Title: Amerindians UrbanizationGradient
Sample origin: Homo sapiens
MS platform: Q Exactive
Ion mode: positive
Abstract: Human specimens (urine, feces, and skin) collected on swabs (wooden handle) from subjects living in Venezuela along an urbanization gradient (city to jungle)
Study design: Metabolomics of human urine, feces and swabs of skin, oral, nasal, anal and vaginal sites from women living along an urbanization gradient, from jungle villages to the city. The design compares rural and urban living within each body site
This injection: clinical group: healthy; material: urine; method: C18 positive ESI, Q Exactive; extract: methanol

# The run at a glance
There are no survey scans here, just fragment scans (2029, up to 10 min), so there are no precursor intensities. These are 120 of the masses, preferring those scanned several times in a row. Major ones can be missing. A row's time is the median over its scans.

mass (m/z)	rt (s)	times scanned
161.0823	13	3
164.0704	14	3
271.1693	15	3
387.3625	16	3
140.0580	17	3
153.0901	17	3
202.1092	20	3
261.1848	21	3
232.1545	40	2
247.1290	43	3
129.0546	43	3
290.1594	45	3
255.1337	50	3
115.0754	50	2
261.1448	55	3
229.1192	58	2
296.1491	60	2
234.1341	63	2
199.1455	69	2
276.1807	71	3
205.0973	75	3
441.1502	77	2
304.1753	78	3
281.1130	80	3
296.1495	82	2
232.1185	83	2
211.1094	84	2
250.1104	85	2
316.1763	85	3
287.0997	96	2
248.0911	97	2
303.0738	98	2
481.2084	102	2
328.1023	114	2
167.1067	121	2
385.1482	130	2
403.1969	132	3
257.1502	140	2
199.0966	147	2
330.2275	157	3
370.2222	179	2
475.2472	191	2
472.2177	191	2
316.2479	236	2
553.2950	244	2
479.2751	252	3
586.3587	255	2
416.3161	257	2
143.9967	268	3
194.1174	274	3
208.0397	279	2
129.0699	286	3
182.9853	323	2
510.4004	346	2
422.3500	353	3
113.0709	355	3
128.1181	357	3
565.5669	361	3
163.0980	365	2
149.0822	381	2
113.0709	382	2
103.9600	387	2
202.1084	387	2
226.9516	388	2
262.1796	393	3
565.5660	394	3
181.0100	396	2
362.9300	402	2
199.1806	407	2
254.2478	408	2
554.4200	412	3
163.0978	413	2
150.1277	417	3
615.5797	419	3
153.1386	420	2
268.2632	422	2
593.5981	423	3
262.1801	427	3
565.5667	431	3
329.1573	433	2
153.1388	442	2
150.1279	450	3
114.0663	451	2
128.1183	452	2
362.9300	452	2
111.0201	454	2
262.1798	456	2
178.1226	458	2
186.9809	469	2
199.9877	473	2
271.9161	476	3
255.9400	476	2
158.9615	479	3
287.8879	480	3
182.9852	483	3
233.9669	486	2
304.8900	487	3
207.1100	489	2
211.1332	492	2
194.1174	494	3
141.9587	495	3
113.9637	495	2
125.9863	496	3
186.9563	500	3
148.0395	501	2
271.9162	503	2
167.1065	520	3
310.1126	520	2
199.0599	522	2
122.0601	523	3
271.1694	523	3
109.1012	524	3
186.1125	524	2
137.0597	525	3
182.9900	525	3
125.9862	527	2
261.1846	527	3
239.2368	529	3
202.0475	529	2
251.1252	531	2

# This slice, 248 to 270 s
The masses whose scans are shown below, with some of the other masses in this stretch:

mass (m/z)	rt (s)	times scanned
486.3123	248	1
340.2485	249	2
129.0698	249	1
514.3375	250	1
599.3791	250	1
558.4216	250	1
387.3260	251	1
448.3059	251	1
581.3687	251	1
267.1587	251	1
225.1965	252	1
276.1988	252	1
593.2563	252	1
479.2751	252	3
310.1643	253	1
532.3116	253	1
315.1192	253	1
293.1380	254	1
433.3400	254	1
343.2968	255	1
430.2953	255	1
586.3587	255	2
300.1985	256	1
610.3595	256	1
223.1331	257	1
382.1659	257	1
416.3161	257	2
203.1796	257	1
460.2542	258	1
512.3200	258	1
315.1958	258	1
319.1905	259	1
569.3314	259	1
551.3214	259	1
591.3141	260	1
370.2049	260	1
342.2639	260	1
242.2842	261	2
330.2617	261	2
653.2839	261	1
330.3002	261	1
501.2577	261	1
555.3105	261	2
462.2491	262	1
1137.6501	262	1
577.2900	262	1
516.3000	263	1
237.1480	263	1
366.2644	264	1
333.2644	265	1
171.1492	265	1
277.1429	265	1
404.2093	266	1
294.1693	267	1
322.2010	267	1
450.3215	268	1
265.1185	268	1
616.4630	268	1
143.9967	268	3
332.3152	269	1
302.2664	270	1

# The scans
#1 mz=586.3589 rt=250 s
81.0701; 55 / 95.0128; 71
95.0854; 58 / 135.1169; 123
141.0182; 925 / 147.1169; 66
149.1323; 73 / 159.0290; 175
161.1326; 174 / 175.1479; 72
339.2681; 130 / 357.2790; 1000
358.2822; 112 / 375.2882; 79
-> Ion C30H52NO10+, likely [M+NH4]+ of C30H48O10; structure open. Likely class: Steroids and steroid derivatives.
Possible structures for C30H48O10 [M+NH4]+ (probability):
- hyodeoxycholate 6-O-(beta-glucuronate), CC(CCC(=O)O)C1CCC2C3CC(OC4OC(C(=O)O)C(O)C(O)C4O)C4CC(O)CCC4(C)C3CCC12C: 10%
- CC(CCC(=O)O)C1CCC2C3C(O)CC4CC(OC5OC(C(=O)O)C(O)C(O)C5O)CCC4(C)C3CCC12C: 10%
- chenodeoxycholoyl-24-O-(beta-glucuronate), CC(CCC(=O)OC1OC(C(=O)O)C(O)C(O)C1O)C1CCC2C3C(O)CC4CC(O)CCC4(C)C3CCC12C: 5%
- deoxycholic acid 3-glucuronide, CC(CCC(=O)O)C1CCC2C3CCC4CC(OC5OC(C(=O)O)C(O)C(O)C5O)CCC4(C)C3CC(O)C12C: 4%
- something else: 71%
Peaks:
- 81.0701 C6H9+
- 95.0128 C5H3O2+
- 95.0854 C7H11+
- 135.1169 C10H15+
- 141.0182 C6H5O4+
- 147.1169 C11H15+
- 149.1323 C11H17+
- 159.0290 C6H7O5+
- 161.1326 C12H17+
- 175.1479 C13H19+
- 357.2790 C24H37O2+
- 375.2882 C24H39O3+

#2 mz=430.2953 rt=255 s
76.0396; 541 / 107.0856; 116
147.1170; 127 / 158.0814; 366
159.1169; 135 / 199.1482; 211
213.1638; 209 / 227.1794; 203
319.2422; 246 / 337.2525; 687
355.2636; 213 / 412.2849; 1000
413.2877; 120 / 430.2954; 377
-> [M+H-2H2O]+ of C26H43NO6, probably glycohyocholic acid, CC(CCC(=O)NCC(=O)O)C1CCC2C3C(O)C(O)C4CC(O)CCC4(C)C3CCC12C. Likely class: Steroids and steroid derivatives.
Possible structures for C26H43NO6 [M+H-2H2O]+ (probability):
- glycohyocholic acid, CC(CCC(=O)NCC(=O)O)C1CCC2C3C(O)C(O)C4CC(O)CCC4(C)C3CCC12C: 85%
- something else: 15%
Peaks:
- 76.0396 C2H6NO2+
- 107.0856 C8H11+
- 147.1170 C11H15+
- 158.0814 C7H12NO3+ from *C(C)CCC(=O)NCC(=O)O
- 159.1169 C12H15+
- 199.1482 C15H19+
- 213.1638 C16H21+
- 227.1794 C17H23+
- 319.2422 C24H31+
- 337.2525 C24H33O+ (loss of C2H7NO3)
- 355.2636 C24H35O2+ (loss of C2H5NO2)
- 412.2849 C26H38NO3+ (loss of H2O)
- 430.2954 C26H40NO4+ (precursor)

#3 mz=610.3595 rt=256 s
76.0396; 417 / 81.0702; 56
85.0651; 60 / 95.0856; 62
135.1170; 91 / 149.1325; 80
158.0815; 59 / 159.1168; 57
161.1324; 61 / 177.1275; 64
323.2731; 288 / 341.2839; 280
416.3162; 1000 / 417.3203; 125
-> Tentatively CC(CCC(=O)NCC(=O)O)C1CCC2C3CCC4CC(OC5OC(C(=O)O)C(O)C(O)C5O)CCC4(C)C3CCC12C or a related isomer (C32H51NO10, [M+H]+). Likely class: Steroids and steroid derivatives.
Possible structures for C32H51NO10 [M+H]+ (probability):
- CC(CCC(=O)NCC(=O)O)C1CCC2C3CCC4CC(OC5OC(C(=O)O)C(O)C(O)C5O)CCC4(C)C3CCC12C: 33%
- CC(CCC(=O)NCC(=O)O)C1CCC2C3CCC4CC(OC(=O)C(O)C(O)C(O)C(O)C=O)CCC4(C)C3CCC12C (in silico): 4%
- something else: 63%
Peaks:
- 76.0396 C2H6NO2+
- 81.0702 C6H9+
- 85.0651 C5H9O+
- 95.0856 C7H11+
- 135.1170 C10H15+
- 149.1325 C11H17+
- 158.0815 C7H12NO3+
- 159.1168 C12H15+
- 161.1324 C12H17+
- 177.1275 C12H17O+
- 323.2731 C24H35+
- 341.2839 C24H37O+
- 416.3162 C26H42NO3+ (loss of C6H10O7)

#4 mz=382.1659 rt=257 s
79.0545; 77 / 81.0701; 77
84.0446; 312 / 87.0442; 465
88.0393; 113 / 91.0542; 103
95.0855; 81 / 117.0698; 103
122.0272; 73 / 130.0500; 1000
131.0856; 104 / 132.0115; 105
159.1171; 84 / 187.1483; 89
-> Fragments with one fitting formula: 159.1171 C12H15+, 131.0856 C10H11+, 130.0500 C5H8NO3+, 117.0698 C9H9+, 95.0855 C7H11+, 91.0542 C7H7+, 88.0393 C3H6NO2+, 87.0442 C4H7O2+, 84.0446 C4H6NO+, 81.0701 C6H9+, 79.0545 C6H7+. Commonly read as 84.0446 (glutamate or glutamine fragment), though other structures fit. Formula: undetermined. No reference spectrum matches.

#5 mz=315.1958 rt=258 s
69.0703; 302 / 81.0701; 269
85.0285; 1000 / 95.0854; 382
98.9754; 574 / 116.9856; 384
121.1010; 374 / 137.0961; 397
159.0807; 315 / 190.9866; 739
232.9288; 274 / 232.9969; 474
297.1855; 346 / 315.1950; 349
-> Ion C20H27O3+, likely [M+H]+ of C20H26O3; structure open.
Possible structures for C20H26O3 [M+H]+ (probability):
- 4-Oxoretinoic acid, CC(C=CC1=C(C)C(=O)CCC1(C)C)=CC=CC(C)=CC(=O)O: 10%
- something else: 90%
Peaks:
- 69.0703 C5H9+
- 81.0701 C6H9+
- 85.0285 C4H5O2+
- 95.0854 C7H11+
- 121.1010 C9H13+ (loss of C11H14O3)
- 137.0961 C9H13O+ (loss of C11H14O2)
- 159.0807 C11H11O+ (loss of C9H16O2)
- 297.1855 C20H25O2+ (loss of H2O)
- 315.1950 C20H27O3+ (precursor)

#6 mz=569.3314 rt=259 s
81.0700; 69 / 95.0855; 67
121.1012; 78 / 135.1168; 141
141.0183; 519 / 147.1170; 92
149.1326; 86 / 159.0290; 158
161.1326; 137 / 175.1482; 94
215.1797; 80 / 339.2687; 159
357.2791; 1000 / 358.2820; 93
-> Comes out with scan 1, and together they fit one molecule, C30H48O10, as [M+NH4]+ there and [M+H]+ here. Formula C30H48O10, ion [M+H]+. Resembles 23-carboxy-7-hydroxy-24-norcholan-3-yl b-D-glucopyranosiduronic acid (CC(CCC(=O)O)C1CCC2C3C(O)CC4CC(OC5OC(C(=O)O)C(O)C(O)C5O)CCC4(C)C3CCC12C) but not peak for peak; possibly an isomer. Alternative with the same formula: CC(CCC(=O)O)C1CCC2C3CCC4CC(OC5OC(C(=O)O)C(O)C(O)C5O)CCC4(C)C3CC(O)C12C. Class: Lipids and lipid-like molecules > Steroids and steroid derivatives.
Peaks:
- 121.1012 C9H13+
- 135.1168 C10H15+
- 141.0183 C6H5O4+
- 147.1170 C11H15+
- 149.1326 C11H17+
- 159.0290 C6H7O5+
- 161.1326 C12H17+
- 175.1482 C13H19+
- 215.1797 C16H23+
- 339.2687 C24H35O+
- 357.2791 C24H37O2+

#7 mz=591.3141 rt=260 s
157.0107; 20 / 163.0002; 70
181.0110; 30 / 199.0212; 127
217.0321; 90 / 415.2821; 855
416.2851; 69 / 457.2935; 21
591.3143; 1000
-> Elutes with scan 6, and together they fit one molecule, C30H48O10, as [M+H]+ there and [M+Na]+ here. The ion is then C30H48NaO10+.
Possible structures for C30H48O10 [M+Na]+ (probability):
- chenodeoxycholoyl-24-O-(beta-glucuronate), CC(CCC(=O)OC1OC(C(=O)O)C(O)C(O)C1O)C1CCC2C3C(O)CC4CC(O)CCC4(C)C3CCC12C: 18%
- hyodeoxycholate 6-O-(beta-glucuronate), CC(CCC(=O)O)C1CCC2C3CC(OC4OC(C(=O)O)C(O)C(O)C4O)C4CC(O)CCC4(C)C3CCC12C: 10%
- CC(CCC(=O)O)C1CCC2C3C(O)CC4CC(OC5OC(C(=O)O)C(O)C(O)C5O)CCC4(C)C3CCC12C: 7%
- deoxycholoyl-24-O-(beta-glucuronate), CC(CCC(=O)OC1OC(C(=O)O)C(O)C(O)C1O)C1CCC2C3CCC4CC(O)CCC4(C)C3CC(O)C12C: 7%
- something else: 58%
Peaks:
- 163.0002 C6H4NaO4+
- 199.0212 C6H8NaO6+
- 217.0321 C6H10NaO7+
- 415.2821 C24H40NaO4+ (loss of C6H8O6)
- 591.3143 C30H48NaO10+ (precursor)

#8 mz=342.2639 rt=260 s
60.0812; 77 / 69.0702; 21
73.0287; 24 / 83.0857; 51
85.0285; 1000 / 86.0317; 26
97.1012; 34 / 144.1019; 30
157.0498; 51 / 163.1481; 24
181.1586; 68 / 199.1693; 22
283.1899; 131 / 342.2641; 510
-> [M+H]+ of CAR 12:1, C19H35NO4 (rule-based lipid annotation).
Peaks:
- 60.0812 C3H10N+
- 83.0857 C6H11+
- 85.0285 C4H5O2+
- 157.0498 C7H9O4+ (loss of C12H27N)
- 181.1586 C12H21O+ (loss of C7H15NO3)
- 283.1899 C16H27O4+ (loss of C3H9N)
- 342.2641 C19H36NO4+ (precursor)

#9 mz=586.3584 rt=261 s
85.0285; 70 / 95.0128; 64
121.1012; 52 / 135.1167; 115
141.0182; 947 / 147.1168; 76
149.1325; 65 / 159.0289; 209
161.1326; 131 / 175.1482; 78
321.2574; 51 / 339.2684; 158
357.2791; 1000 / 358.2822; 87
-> Appears at about the same time as scan 6, and together they fit one molecule, C30H48O10, as [M+H]+ there and [M+NH4]+ here. That would make the ion C30H52NO10+.
Possible structures for C30H48O10 [M+NH4]+ (probability):
- hyodeoxycholate 6-O-(beta-glucuronate), CC(CCC(=O)O)C1CCC2C3CC(OC4OC(C(=O)O)C(O)C(O)C4O)C4CC(O)CCC4(C)C3CCC12C: 10%
- CC(CCC(=O)O)C1CCC2C3C(O)CC4CC(OC5OC(C(=O)O)C(O)C(O)C5O)CCC4(C)C3CCC12C: 10%
- chenodeoxycholoyl-24-O-(beta-glucuronate), CC(CCC(=O)OC1OC(C(=O)O)C(O)C(O)C1O)C1CCC2C3C(O)CC4CC(O)CCC4(C)C3CCC12C: 5%
- deoxycholic acid 3-glucuronide, CC(CCC(=O)O)C1CCC2C3CCC4CC(OC5OC(C(=O)O)C(O)C(O)C5O)CCC4(C)C3CC(O)C12C: 4%
- something else: 71%
Peaks:
- 85.0285 C4H5O2+
- 95.0128 C5H3O2+
- 121.1012 C9H13+
- 135.1167 C10H15+
- 141.0182 C6H5O4+
- 147.1168 C11H15+
- 149.1325 C11H17+
- 159.0289 C6H7O5+
- 161.1326 C12H17+
- 175.1482 C13H19+
- 321.2574 C24H33+
- 357.2791 C24H37O2+

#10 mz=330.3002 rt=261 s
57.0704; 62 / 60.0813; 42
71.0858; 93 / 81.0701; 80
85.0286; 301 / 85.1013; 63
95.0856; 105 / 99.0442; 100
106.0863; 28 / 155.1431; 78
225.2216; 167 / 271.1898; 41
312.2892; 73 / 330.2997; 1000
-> The ion is C19H40NO3+.
Peaks:
- 57.0704 C4H9+
- 60.0813 C3H10N+
- 71.0858 C5H11+
- 81.0701 C6H9+
- 85.0286 C4H5O2+
- 85.1013 C6H13+
- 95.0856 C7H11+
- 99.0442 C5H7O2+
- 106.0863 C4H12NO2+
- 155.1431 C10H19O+ (loss of C9H21NO2)
- 225.2216 C15H29O+ (loss of C4H11NO2)
- 312.2892 C19H38NO2+ (loss of H2O)
- 330.2997 C19H40NO3+ (precursor)

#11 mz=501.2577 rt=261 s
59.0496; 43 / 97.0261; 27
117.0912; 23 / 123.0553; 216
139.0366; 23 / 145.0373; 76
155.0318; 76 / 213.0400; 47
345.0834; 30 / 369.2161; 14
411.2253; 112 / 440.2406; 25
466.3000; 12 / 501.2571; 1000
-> Fragments with one fitting formula: 123.0553 C6H7N2O+, 117.0912 C6H13O2+, 59.0496 C3H7O+. Formula: undetermined. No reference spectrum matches.

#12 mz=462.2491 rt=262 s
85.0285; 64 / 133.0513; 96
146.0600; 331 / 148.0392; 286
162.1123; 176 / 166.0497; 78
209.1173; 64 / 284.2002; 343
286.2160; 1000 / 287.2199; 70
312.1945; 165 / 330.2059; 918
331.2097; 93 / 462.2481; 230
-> Mass differences fit C5H8O4 to 330.2059, C6H8O6 to 286.2160. Fragments with one fitting formula: 85.0285 C4H5O2+. Formula: undetermined. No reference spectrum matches.

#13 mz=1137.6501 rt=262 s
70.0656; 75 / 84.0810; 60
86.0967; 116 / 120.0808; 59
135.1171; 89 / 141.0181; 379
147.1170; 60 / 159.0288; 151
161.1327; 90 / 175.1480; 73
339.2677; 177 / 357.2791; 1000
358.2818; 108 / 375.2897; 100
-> Fragments with one fitting formula: 161.1327 C12H17+, 147.1170 C11H15+, 135.1171 C10H15+, 120.0808 C8H10N+, 86.0967 C5H12N+, 84.0810 C5H10N+, 70.0656 C4H8N+. Formula: undetermined. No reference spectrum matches.

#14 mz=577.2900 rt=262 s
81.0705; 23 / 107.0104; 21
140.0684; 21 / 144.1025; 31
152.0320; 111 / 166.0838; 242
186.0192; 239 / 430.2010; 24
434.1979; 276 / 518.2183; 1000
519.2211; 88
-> Ion formula probably C28H46N2NaO7S+.
Peaks:
- 152.0320 C5H7NNaO3+
- 166.0838 C7H13NNaO2+
- 518.2183 C25H37NNaO7S+ (loss of C3H9N)

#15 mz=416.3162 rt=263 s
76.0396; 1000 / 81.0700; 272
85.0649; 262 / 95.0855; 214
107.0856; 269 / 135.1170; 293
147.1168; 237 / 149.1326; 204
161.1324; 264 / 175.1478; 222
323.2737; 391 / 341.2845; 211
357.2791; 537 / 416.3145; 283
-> The ion is C26H42NO3+. Likely class: Steroids and steroid derivatives.
Peaks:
- 76.0396 C2H6NO2+
- 81.0700 C6H9+
- 85.0649 C5H9O+
- 95.0855 C7H11+
- 107.0856 C8H11+
- 135.1170 C10H15+
- 147.1168 C11H15+
- 149.1326 C11H17+
- 161.1324 C12H17+
- 175.1478 C13H19+
- 323.2737 C24H35+ (loss of C2H7NO3)
- 341.2845 C24H37O+ (loss of C2H5NO2)
- 357.2791 C24H37O2+ (loss of C2H5NO)
- 416.3145 C26H42NO3+ (precursor)

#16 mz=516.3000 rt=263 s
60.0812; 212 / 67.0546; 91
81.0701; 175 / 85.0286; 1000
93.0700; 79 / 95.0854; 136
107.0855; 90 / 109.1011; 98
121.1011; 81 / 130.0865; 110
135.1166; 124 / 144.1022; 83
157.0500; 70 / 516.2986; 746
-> Fragments with one fitting formula: 144.1022 C7H14NO2+, 135.1166 C10H15+, 130.0865 C6H12NO2+, 121.1011 C9H13+, 109.1011 C8H13+, 107.0855 C8H11+, 95.0854 C7H11+, 93.0700 C7H9+, 85.0286 C4H5O2+, 81.0701 C6H9+, 67.0546 C5H7+, 60.0812 C3H10N+. Commonly read as 85.0286 (the acylcarnitine marker), though other structures fit. Candidate ion formulas, none certain: C26H46NO7S+, score 0.44. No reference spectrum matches.

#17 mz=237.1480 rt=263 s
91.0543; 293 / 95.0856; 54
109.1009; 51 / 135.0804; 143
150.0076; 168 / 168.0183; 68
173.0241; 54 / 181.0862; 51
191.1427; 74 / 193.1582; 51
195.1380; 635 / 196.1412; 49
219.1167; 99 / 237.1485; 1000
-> The ion is C14H21O3+.
Peaks:
- 91.0543 C7H7+ (loss of C7H14O3)
- 95.0856 C7H11+ (loss of C7H10O3)
- 109.1009 C8H13+ (loss of C6H8O3)
- 135.0804 C9H11O+ (loss of C5H10O2)
- 181.0862 C10H13O3+ (loss of C4H8)
- 191.1427 C13H19O+ (loss of CH2O2)
- 193.1582 C13H21O+ (loss of CO2)
- 195.1380 C12H19O2+ (loss of C2H2O)
- 237.1485 C14H21O3+ (precursor)

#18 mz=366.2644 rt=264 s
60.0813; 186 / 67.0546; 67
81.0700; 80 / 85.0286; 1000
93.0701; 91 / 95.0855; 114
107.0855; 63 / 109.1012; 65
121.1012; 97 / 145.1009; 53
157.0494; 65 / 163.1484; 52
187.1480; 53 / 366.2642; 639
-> The ion is C21H36NO4+. Likely class: Fatty Acyls.
Peaks:
- 60.0813 C3H10N+
- 67.0546 C5H7+
- 81.0700 C6H9+
- 85.0286 C4H5O2+
- 93.0701 C7H9+
- 95.0855 C7H11+
- 107.0855 C8H11+
- 109.1012 C8H13+
- 121.1012 C9H13+
- 145.1009 C11H13+
- 157.0494 C7H9O4+
- 163.1484 C12H19+
- 187.1480 C14H19+ (loss of C7H17NO4)
- 366.2642 C21H36NO4+ (precursor)

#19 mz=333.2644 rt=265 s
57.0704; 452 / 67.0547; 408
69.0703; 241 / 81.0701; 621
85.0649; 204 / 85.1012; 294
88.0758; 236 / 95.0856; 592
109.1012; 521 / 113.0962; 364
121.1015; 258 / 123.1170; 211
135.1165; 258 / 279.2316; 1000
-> Ion C18H37O5+, likely [M+H]+ of C18H36O5; structure open. Likely class: Fatty Acyls.
Possible structures for C18H36O5 [M+H]+ (probability):
- 9,11,12-trihydroxyoctadecanoic acid, CCCCCCC(O)C(O)CC(O)CCCCCCCC(=O)O: 9%
- 10,11,12-trihydroxyoctadecanoic acid, CCCCCCC(O)C(O)C(O)CCCCCCCCC(=O)O: 6%
- 9,10,12-trihydroxyoctadecanoic acid, CCCCCCC(O)CC(O)C(O)CCCCCCCC(=O)O: 5%
- something else: 80%
Peaks:
- 57.0704 C4H9+
- 67.0547 C5H7+
- 69.0703 C5H9+
- 81.0701 C6H9+
- 85.0649 C5H9O+
- 85.1012 C6H13+
- 95.0856 C7H11+
- 109.1012 C8H13+
- 113.0962 C7H13O+
- 121.1015 C9H13+
- 123.1170 C9H15+
- 135.1165 C10H15+
- 279.2316 C18H31O2+ (loss of 3 H2O)

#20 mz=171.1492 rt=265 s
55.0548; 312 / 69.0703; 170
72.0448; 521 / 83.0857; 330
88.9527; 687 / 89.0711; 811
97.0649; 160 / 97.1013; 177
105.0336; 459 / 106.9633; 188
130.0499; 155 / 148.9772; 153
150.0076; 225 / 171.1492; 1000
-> Ion C9H19N2O+, likely [M+H]+ of C9H18N2O; structure open.
Peaks:
- 55.0548 C4H7+ (loss of C5H12N2O)
- 69.0703 C5H9+ (loss of C4H10N2O)
- 72.0448 C3H6NO+ (loss of C6H13N)
- 83.0857 C6H11+ (loss of C3H8N2O)
- 89.0711 C3H9N2O+ (loss of C6H10)
- 97.0649 C6H9O+ (loss of C3H10N2)
- 97.1013 C7H13+ (loss of C2H6N2O)
- 171.1492 C9H19N2O+ (precursor)

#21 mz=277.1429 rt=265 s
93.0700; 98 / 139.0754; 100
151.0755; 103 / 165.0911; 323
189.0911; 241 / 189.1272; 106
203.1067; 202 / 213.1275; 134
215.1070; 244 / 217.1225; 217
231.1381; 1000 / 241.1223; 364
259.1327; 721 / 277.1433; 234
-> The ion is C16H21O4+.
Peaks:
- 93.0700 C7H9+ (loss of C9H12O4)
- 139.0754 C8H11O2+ (loss of C8H10O2)
- 151.0755 C9H11O2+ (loss of C7H10O2)
- 165.0911 C10H13O2+ (loss of C6H8O2)
- 189.0911 C12H13O2+ (loss of C4H8O2)
- 189.1272 C13H17O+ (loss of C3H4O3)
- 203.1067 C13H15O2+ (loss of C3H6O2)
- 213.1275 C15H17O+ (loss of CH2O2 + H2O)
- 215.1070 C14H15O2+ (loss of C2H6O2)
- 217.1225 C14H17O2+ (loss of C2H4O2)
- 231.1381 C15H19O2+ (loss of CH2O2)
- 241.1223 C16H17O2+ (loss of 2 H2O)
- 259.1327 C16H19O3+ (loss of H2O)
- 277.1433 C16H21O4+ (precursor)

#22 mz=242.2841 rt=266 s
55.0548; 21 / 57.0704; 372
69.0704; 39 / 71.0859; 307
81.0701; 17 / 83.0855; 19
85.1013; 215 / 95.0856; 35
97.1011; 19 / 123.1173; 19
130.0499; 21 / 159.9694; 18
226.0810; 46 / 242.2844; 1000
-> The ion is C16H36N+. Likely class: Organonitrogen compounds.
Peaks:
- 55.0548 C4H7+
- 57.0704 C4H9+ (loss of C12H27N)
- 69.0704 C5H9+
- 71.0859 C5H11+ (loss of C11H25N)
- 83.0855 C6H11+
- 85.1013 C6H13+ (loss of C10H23N)
- 97.1011 C7H13+
- 242.2844 C16H36N+ (precursor)

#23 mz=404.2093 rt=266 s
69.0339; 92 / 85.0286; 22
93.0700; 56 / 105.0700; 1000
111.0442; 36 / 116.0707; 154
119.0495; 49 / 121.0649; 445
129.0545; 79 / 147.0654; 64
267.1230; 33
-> Ion C22H30NO6+, likely [M+NH4]+ of C22H26O6; structure open.
Possible structures for C22H26O6 [M+NH4]+ (probability):
- Cc1ccc(C2OC3COC(c4ccc(C)cc4)OC3C(C(O)CO)O2)cc1: 47%
- Cc1ccc(C2OCC(C(O)C(O)C3COC(c4ccc(C)cc4)O3)O2)cc1: 9%
- Cc1ccccc1C1OC2COC(c3ccccc3C)OC2C(C(O)CO)O1: 4%
- Cc1ccc(C2OCC(C3OC(c4ccc(C)cc4)OC3C(O)CO)O2)cc1: 3%
- something else: 37%
Peaks:
- 69.0339 C4H5O+
- 93.0700 C7H9+
- 105.0700 C8H9+
- 119.0495 C8H7O+
- 121.0649 C8H9O+
- 129.0545 C6H9O3+
- 147.0654 C6H11O4+

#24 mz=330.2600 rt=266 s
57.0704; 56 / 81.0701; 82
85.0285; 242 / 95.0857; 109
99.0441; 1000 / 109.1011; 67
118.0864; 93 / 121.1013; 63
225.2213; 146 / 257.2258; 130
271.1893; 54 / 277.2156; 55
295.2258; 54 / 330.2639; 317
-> Fragments with one fitting formula: 121.1013 C9H13+, 118.0864 C5H12NO2+, 109.1011 C8H13+, 99.0441 C5H7O2+, 95.0857 C7H11+, 85.0285 C4H5O2+, 81.0701 C6H9+, 57.0704 C4H9+. Formula: undetermined. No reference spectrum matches.

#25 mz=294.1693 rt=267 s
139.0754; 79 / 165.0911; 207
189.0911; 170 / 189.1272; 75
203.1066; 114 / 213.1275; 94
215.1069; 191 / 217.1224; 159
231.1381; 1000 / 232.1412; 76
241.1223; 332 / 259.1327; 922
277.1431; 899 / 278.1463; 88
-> Ion C16H24NO4+, likely [M+NH4]+ of C16H20O4; structure open.
Possible structures for C16H20O4 [M+NH4]+ (probability):
- CC1=C(C)C(=O)C(CCC2(C)CCC(=O)O2)=C(C)C1=O: 24%
- CC(=CCC1=C(C)C(=O)C(C)=C(C)C1=O)CCC(=O)O: 16%
- something else: 60%
Peaks:
- 139.0754 C8H11O2+ (loss of C8H13NO2)
- 165.0911 C10H13O2+ (loss of C6H11NO2)
- 189.0911 C12H13O2+ (loss of C4H11NO2)
- 189.1272 C13H17O+ (loss of C3H7NO3)
- 203.1066 C13H15O2+ (loss of C3H9NO2)
- 213.1275 C15H17O+
- 215.1069 C14H15O2+
- 217.1224 C14H17O2+ (loss of C2H7NO2)
- 231.1381 C15H19O2+ (loss of CH5NO2)
- 241.1223 C16H17O2+ (loss of 2 H2O + NH3)
- 259.1327 C16H19O3+ (loss of H2O + NH3)
- 277.1431 C16H21O4+ (loss of NH3)

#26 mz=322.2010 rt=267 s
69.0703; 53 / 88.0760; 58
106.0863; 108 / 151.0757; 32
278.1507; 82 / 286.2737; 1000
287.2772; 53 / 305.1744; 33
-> Ion formula probably C18H28NO4+. Some main peaks are unassigned, so the spectrum may be mixed.

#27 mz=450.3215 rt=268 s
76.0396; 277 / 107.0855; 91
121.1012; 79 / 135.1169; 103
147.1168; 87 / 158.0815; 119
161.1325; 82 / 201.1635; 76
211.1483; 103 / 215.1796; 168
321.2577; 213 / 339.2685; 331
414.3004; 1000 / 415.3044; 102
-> [M+H]+ of C26H43NO5: Glycoursodeoxycholic acid, CC(CCC(=O)NCC(=O)O)C1CCC2C3C(O)CC4CC(O)CCC4(C)C3CCC12C, or an isomer much like it. Likely class: Steroids and steroid derivatives.
Peaks:
- 76.0396 C2H6NO2+
- 107.0855 C8H11+
- 121.1012 C9H13+
- 135.1169 C10H15+
- 147.1168 C11H15+
- 158.0815 C7H12NO3+
- 161.1325 C12H17+
- 201.1635 C15H21+
- 211.1483 C16H19+
- 215.1796 C16H23+
- 321.2577 C24H33+
- 339.2685 C24H35O+
- 414.3004 C26H40NO3+ (loss of 2 H2O)

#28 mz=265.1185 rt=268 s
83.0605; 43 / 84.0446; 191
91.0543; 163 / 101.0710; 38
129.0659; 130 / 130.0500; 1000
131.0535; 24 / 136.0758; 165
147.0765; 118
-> Putatively Phenylacetylglutamine (C13H16N2O4, [M+H]+): NC(=O)CCC(NC(=O)Cc1ccccc1)C(=O)O. Class: Organic acids and derivatives > Carboxylic acids and derivatives.
Peaks:
- 83.0605 C4H7N2+ (loss of C9H10O4)
- 84.0446 C4H6NO+ (loss of C9H11NO3)
- 91.0543 C7H7+ benzyl/tropylium
- 101.0710 C4H9N2O+ (loss of C9H8O3)
- 129.0659 C5H9N2O2+ (loss of C8H8O2)
- 130.0500 C5H8NO3+ from *C(CCC(N)=O)C(=O)O
- 136.0758 C8H10NO+ from *NC(=O)Cc1ccccc1
- 147.0765 C5H11N2O3+ from *NC(CCC(N)=O)C(=O)O

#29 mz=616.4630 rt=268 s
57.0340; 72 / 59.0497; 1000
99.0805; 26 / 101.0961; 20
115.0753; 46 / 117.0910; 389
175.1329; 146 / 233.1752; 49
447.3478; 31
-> [M+NH4]+ of C30H62O11, probably PPG (10), CC(O)COC(C)COC(C)COC(C)COC(C)COC(C)COC(C)COC(C)COC(C)COC(C)CO. Likely class: Organooxygen compounds.
Possible structures for C30H62O11 [M+NH4]+ (probability):
- PPG (10), CC(O)COC(C)COC(C)COC(C)COC(C)COC(C)COC(C)COC(C)COC(C)COC(C)CO: 81%
- CC(O)COC(C)COC(C)COC(C)COC(C)COCC(C)OCC(C)OCC(C)OCC(C)OCC(C)O: 6%
- something else: 13%
Peaks:
- 57.0340 C3H5O+
- 59.0497 C3H7O+
- 115.0753 C6H11O2+
- 117.0910 C6H13O2+
- 175.1329 C9H19O3+
- 233.1752 C12H25O4+

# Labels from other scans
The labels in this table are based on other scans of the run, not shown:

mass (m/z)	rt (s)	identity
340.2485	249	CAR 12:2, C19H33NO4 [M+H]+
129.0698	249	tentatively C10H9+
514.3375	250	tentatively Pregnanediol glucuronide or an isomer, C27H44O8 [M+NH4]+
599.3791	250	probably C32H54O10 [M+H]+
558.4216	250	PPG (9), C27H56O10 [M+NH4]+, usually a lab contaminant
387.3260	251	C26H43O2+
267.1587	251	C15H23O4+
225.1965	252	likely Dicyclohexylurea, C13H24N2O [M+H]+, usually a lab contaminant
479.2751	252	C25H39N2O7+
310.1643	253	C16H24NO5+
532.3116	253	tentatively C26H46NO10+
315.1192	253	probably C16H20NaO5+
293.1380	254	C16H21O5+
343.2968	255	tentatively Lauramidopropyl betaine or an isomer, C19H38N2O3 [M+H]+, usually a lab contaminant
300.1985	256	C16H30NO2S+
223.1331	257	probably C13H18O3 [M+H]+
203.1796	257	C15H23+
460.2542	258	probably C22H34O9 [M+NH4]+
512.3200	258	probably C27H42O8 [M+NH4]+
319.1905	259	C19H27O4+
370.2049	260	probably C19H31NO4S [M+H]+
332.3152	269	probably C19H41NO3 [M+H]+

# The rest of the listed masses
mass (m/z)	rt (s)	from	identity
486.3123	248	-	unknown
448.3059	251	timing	probably [M+H-H2O]+ of the molecule that gives 430.2953 (likely glycohyocholic acid)
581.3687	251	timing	probably [M+H-H2O]+ of the molecule that gives 599.3791 (C32H54O10)
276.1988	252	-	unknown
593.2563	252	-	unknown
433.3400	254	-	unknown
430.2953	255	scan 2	likely glycohyocholic acid, C26H43NO6 [M+H-2H2O]+
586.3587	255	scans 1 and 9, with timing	probably [M+NH4]+ of the molecule that gives 569.3314 (C30H48O10)
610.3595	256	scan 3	tentatively CC(CCC(=O)NCC(=O)O)C1CCC2C3CCC4CC(OC5OC(C(=O)O)C(O)C(O)C5O)CCC4(C)C3CCC12C or an isomer, C32H51NO10 [M+H]+
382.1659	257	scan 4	unknown
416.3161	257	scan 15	C26H42NO3+
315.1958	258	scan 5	probably C20H26O3 [M+H]+
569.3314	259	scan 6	tentatively 23-carboxy-7-hydroxy-24-norcholan-3-yl b-D-glucopyranosiduronic acid or an isomer, C30H48O10 [M+H]+
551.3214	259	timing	probably [M+H-H2O]+ of the molecule that gives 569.3314 (C30H48O10)
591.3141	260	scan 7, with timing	probably [M+Na]+ of the molecule that gives 569.3314 (C30H48O10)
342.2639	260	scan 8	CAR 12:1, C19H35NO4 [M+H]+
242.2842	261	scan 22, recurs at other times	C16H36N+ (perhaps background, or a peak's tail)
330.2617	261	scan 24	unknown
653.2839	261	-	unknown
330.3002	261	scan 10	C19H40NO3+
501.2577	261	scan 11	unknown
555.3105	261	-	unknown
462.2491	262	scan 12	unknown
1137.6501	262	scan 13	unknown
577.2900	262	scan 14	tentatively C28H46N2NaO7S+
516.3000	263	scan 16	unknown
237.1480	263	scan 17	C14H21O3+
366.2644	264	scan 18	C21H36NO4+
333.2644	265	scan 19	probably C18H36O5 [M+H]+
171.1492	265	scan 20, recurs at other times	probably C9H18N2O [M+H]+ (perhaps background, or a peak's tail)
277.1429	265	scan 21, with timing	probably [M+H]+ of the molecule that gives 294.1693 (C16H20O4)
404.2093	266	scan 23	probably C22H26O6 [M+NH4]+
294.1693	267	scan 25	probably C16H20O4 [M+NH4]+
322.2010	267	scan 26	tentatively C18H28NO4+ (the spectrum may be mixed)
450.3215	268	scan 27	Glycoursodeoxycholic acid or an isomer, C26H43NO5 [M+H]+
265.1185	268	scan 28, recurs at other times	putatively Phenylacetylglutamine, C13H16N2O4 [M+H]+ (perhaps background, or a peak's tail)
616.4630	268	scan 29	likely PPG (10), C30H62O11 [M+NH4]+, usually a lab contaminant
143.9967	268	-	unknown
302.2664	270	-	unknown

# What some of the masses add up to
- At 250 s, 2 masses probably come from one molecule, C32H54O10: 599.3791 [M+H]+ and 581.3687 [M+H-H2O]+.
- At 255 s, 2 masses probably come from one molecule, likely glycohyocholic acid (C26H43NO6): 430.2953 [M+H-2H2O]+ and 448.3059 [M+H-H2O]+.
- At 259 s, 4 masses probably come from one molecule, tentatively 23-carboxy-7-hydroxy-24-norcholan-3-yl b-D-glucopyranosiduronic acid or an isomer (C30H48O10): 569.3314 [M+H]+, 591.3141 [M+Na]+, 586.3587 [M+NH4]+ and 551.3214 [M+H-H2O]+.
- At 267 s, 2 masses probably come from one molecule, C16H20O4: 294.1693 [M+NH4]+ and 277.1429 [M+H]+.